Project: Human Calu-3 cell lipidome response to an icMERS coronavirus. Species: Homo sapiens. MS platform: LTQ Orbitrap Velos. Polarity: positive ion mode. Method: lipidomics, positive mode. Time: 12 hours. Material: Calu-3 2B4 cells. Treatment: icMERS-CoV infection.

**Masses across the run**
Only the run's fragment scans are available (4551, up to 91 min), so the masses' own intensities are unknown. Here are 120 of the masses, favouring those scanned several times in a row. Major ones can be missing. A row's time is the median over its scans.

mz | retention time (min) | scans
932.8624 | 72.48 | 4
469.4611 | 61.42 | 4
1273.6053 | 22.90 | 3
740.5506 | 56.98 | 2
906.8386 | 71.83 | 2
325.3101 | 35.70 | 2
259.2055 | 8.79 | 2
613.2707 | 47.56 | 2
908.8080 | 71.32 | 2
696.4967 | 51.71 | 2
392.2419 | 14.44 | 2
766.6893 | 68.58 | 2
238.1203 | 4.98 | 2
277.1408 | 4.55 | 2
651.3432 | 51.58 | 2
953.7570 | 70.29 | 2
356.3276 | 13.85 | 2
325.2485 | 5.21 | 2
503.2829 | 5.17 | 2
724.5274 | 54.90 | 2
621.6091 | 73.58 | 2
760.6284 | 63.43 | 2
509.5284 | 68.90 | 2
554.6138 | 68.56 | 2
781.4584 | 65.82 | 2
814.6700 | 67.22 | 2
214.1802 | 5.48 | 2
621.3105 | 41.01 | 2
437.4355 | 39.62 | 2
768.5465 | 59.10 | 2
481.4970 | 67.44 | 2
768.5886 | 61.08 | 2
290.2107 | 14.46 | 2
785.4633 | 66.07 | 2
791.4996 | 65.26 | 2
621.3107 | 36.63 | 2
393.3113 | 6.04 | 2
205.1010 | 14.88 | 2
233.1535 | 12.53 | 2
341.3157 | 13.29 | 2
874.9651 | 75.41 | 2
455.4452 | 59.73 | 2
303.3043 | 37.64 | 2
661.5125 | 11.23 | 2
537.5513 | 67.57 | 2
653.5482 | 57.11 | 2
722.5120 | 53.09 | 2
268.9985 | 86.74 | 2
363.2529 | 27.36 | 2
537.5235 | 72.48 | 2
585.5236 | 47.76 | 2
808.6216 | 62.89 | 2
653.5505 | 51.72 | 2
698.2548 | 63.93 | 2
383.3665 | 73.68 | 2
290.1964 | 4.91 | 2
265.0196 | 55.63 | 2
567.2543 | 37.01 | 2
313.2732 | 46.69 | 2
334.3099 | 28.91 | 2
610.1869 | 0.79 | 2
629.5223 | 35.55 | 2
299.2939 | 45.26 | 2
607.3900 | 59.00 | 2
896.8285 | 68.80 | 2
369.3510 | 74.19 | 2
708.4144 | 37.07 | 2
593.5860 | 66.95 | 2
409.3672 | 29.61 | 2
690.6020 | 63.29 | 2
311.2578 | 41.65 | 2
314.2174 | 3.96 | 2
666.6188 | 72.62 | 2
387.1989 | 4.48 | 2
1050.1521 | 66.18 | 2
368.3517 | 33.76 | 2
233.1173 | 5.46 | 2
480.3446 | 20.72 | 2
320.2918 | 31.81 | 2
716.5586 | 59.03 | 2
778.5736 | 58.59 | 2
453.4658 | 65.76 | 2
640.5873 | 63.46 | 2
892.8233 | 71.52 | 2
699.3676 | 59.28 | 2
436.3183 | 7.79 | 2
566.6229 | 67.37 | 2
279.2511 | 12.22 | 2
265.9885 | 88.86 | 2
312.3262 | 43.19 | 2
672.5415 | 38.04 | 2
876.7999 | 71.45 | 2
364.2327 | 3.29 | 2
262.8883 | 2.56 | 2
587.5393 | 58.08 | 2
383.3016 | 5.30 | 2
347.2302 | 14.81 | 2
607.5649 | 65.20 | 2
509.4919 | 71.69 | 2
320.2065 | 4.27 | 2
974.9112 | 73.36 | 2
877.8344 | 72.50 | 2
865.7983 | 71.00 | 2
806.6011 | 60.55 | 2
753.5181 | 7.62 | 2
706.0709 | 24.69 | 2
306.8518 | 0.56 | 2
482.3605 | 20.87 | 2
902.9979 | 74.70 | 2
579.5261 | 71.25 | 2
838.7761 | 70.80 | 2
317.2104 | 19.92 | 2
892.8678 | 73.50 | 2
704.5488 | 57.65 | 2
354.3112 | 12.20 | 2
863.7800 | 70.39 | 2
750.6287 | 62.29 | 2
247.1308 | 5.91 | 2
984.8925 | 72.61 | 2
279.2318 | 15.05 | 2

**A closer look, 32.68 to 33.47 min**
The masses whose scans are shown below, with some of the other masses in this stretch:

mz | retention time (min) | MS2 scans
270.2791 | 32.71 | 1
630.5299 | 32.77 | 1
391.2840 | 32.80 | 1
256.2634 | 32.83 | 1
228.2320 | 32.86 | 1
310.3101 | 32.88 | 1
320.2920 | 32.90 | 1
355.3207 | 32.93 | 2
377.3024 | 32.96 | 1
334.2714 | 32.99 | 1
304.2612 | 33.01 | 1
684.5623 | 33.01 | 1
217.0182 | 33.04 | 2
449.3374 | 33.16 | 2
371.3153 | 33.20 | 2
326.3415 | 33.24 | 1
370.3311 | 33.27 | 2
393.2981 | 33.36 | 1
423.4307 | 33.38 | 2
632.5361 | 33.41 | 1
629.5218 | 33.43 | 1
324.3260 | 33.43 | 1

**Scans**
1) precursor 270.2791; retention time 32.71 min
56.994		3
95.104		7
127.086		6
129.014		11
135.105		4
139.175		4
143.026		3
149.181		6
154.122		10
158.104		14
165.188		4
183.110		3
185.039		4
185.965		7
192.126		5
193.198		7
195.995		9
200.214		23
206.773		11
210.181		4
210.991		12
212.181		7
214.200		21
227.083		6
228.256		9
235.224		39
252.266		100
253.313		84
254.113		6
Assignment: Tentative composition C17H36NO+. Some main peaks are unassigned, so the spectrum may be mixed.

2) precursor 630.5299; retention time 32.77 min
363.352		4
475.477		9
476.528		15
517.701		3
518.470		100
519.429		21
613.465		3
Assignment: Reads as inorganic or metal-containing ion. This scan alone may not settle the call. (p = 0.78)

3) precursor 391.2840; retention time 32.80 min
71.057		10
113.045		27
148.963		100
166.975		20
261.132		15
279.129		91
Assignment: Tentative composition C24H39O4+. This ion alone may not settle the call. Some main peaks are unassigned, so the spectrum may be mixed.

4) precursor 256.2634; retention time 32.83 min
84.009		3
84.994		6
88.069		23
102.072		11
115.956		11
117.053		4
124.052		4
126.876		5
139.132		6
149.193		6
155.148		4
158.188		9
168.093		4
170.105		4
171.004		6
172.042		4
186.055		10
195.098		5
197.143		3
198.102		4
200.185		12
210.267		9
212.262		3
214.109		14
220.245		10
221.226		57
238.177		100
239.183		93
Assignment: Tentative composition C16H34NO+.

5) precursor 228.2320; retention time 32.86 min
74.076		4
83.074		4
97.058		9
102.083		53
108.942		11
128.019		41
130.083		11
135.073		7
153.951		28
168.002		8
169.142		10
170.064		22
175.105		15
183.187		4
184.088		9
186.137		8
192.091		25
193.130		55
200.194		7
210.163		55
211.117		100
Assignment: Tentative composition C14H30NO+. This scan alone may not settle the call. Some main peaks are unassigned, so the spectrum may be mixed.

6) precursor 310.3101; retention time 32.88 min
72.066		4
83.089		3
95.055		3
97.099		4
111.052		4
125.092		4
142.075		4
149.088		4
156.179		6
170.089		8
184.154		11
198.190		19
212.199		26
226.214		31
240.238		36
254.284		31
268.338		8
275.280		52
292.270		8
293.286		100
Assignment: Tentative composition C20H40NO+. Some main peaks are unassigned, so the spectrum may be mixed.

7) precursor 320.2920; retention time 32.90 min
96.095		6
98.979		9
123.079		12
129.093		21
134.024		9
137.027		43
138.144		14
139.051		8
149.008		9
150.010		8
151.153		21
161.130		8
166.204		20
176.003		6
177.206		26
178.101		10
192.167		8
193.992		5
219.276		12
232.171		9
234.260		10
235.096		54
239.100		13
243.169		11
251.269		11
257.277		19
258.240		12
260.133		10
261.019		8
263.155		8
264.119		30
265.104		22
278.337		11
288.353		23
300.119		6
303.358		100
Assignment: Tentative composition C19H39NNaO+. This ion alone may not settle the call. Some main peaks are unassigned, so the spectrum may be mixed.

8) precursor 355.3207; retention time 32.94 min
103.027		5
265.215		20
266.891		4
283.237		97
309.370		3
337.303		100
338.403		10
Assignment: Ion formula C22H43O3+; adduct and structure open. This scan alone may not settle the call. Some main peaks are unassigned, so the spectrum may be mixed.

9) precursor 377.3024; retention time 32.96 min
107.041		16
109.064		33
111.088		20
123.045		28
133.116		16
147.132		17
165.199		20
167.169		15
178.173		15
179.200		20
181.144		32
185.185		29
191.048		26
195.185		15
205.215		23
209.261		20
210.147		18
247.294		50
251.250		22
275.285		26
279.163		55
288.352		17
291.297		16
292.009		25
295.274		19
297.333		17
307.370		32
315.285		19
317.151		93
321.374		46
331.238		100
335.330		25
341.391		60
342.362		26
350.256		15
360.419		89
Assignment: Ion formula C22H42NaO3+; adduct and structure open. This ion alone may not settle the call.

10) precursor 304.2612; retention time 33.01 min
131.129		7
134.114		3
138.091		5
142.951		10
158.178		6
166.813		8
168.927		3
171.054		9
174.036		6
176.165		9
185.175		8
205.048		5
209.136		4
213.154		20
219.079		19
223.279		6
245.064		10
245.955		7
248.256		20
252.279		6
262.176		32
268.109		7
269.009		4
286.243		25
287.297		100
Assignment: Ion formula C18H35NNaO+; adduct and structure open. This ion alone may not settle the call. Some main peaks are unassigned, so the spectrum may be mixed.

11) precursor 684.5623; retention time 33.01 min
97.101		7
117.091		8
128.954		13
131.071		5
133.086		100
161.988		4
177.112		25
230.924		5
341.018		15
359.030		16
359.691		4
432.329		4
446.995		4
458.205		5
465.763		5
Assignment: Tentatively CCCCCCCCCCCCCCCCCCOCCOCCOCCOCCOCCOCCOCCOCCOCCO or a related isomer (C36H74O10, [M+NH4]+). (p = 0.60). Class: Organooxygen compounds.
Peaks: 131.071 C6H11O3+; 117.091 C6H13O2+; 97.101 C7H13+

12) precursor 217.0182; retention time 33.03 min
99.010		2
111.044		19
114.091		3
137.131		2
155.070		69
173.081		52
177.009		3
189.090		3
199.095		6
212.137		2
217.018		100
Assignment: Low-mass fragments fit 111.044 C6H7O2+.

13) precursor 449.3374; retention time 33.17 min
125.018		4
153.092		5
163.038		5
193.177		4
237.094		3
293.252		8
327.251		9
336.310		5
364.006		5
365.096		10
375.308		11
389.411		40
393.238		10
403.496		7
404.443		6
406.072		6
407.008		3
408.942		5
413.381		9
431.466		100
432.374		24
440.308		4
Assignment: Tentative composition C26H45N2O4+. This scan alone may not settle the call. Some main peaks are unassigned, so the spectrum may be mixed.

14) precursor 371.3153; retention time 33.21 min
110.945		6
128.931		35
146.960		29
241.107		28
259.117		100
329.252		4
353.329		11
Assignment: Ion formula C22H43O4+; adduct and structure open. This scan alone may not settle the call. Some main peaks are unassigned, so the spectrum may be mixed.

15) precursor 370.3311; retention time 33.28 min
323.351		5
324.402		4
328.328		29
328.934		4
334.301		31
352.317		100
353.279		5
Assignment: Ion formula C22H44NO3+; adduct and structure open. This scan alone may not settle the call.

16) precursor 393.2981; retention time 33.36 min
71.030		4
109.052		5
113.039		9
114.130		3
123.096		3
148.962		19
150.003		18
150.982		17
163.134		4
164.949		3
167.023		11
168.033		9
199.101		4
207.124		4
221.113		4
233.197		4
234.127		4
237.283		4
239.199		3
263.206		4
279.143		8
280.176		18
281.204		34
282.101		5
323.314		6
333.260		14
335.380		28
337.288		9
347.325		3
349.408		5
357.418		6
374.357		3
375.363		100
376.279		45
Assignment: Tentative composition C22H42NaO4+. This ion alone may not settle the call.

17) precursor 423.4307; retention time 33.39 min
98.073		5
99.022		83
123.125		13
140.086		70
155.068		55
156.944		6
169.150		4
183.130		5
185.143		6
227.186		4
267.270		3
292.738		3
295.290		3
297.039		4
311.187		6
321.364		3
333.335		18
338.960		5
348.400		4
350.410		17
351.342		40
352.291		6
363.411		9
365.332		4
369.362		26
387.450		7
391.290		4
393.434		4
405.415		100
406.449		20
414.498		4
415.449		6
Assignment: Tentative composition C27H55N2O+. This scan alone may not settle the call. Some main peaks are unassigned, so the spectrum may be mixed.

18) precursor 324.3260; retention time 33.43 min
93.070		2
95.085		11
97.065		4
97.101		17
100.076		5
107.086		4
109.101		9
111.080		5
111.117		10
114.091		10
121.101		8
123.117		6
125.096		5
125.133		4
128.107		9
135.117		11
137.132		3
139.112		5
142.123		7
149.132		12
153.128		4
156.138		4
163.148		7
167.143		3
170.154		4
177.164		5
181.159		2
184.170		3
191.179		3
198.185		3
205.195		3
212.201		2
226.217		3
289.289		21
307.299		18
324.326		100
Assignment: C21H42NO+; most likely C21H41NO as [M+H]+. No structure assigned. (p = 0.94). Class: Fatty Acyls.
Peaks: 324.326 C21H42NO+ precursor; 307.299 C21H39O+ loss of NH3; 289.289 C21H37+ loss of H2O + NH3; 226.217 C14H28NO+ loss of C7H14; 212.201 C13H26NO+; 198.185 C12H24NO+; 184.170 C11H22NO+; 181.159 C12H21O+; 177.164 C13H21+; 170.154 C10H20NO+; 167.143 C11H19O+; 163.148 C12H19+; 156.138 C9H18NO+; 153.128 C10H17O+; 149.132 C11H17+; 142.123 C8H16NO+; 139.112 C9H15O+; 137.132 C10H17+; 135.117 C10H15+; 128.107 C7H14NO+; 125.133 C9H17+; 125.096 C8H13O+; 123.117 C9H15+; 121.101 C9H13+; 114.091 C6H12NO+; 111.117 C8H15+; 111.080 C7H11O+; 109.101 C8H13+; 107.086 C8H11+; 100.076 C5H10NO+; 97.101 C7H13+; 97.065 C6H9O+; 95.085 C7H11+; 93.070 C7H9+

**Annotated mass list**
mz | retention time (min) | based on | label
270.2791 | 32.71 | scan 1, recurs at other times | tentatively C17H36NO+ (the spectrum may be mixed) (perhaps background, or a peak's tail)
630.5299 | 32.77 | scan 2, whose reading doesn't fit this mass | unknown
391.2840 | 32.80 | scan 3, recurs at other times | tentatively C24H39O4+ (the spectrum may be mixed) (perhaps background, or a peak's tail)
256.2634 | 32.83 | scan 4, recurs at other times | tentatively C16H34NO+ (perhaps background, or a peak's tail)
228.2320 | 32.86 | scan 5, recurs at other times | tentatively C14H30NO+ (the spectrum may be mixed) (perhaps background, or a peak's tail)
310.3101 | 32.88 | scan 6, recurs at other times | tentatively C20H40NO+ (the spectrum may be mixed) (perhaps background, or a peak's tail)
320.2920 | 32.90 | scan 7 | tentatively C19H39NNaO+ (the spectrum may be mixed)
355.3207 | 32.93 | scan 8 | probably C22H43O3+ (the spectrum may be mixed)
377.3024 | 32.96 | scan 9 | probably C22H42NaO3+
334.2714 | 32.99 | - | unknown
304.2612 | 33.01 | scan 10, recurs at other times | probably C18H35NNaO+ (the spectrum may be mixed) (perhaps background, or a peak's tail)
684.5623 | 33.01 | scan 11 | tentatively CCCCCCCCCCCCCCCCCCOCCOCCOCCOCCOCCOCCOCCOCCOCCO or an isomer, C36H74O10 [M+NH4]+, usually a lab contaminant
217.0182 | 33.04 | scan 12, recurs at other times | unknown (perhaps background, or a peak's tail)
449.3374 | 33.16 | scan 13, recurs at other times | tentatively C26H45N2O4+ (the spectrum may be mixed) (perhaps background, or a peak's tail)
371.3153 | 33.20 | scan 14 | probably C22H43O4+ (the spectrum may be mixed)
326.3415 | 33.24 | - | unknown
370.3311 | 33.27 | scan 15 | probably C22H44NO3+
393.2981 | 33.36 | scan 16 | tentatively C22H42NaO4+
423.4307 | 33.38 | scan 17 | tentatively C27H55N2O+ (the spectrum may be mixed)
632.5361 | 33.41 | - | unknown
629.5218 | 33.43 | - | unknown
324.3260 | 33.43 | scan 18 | probably C21H41NO [M+H]+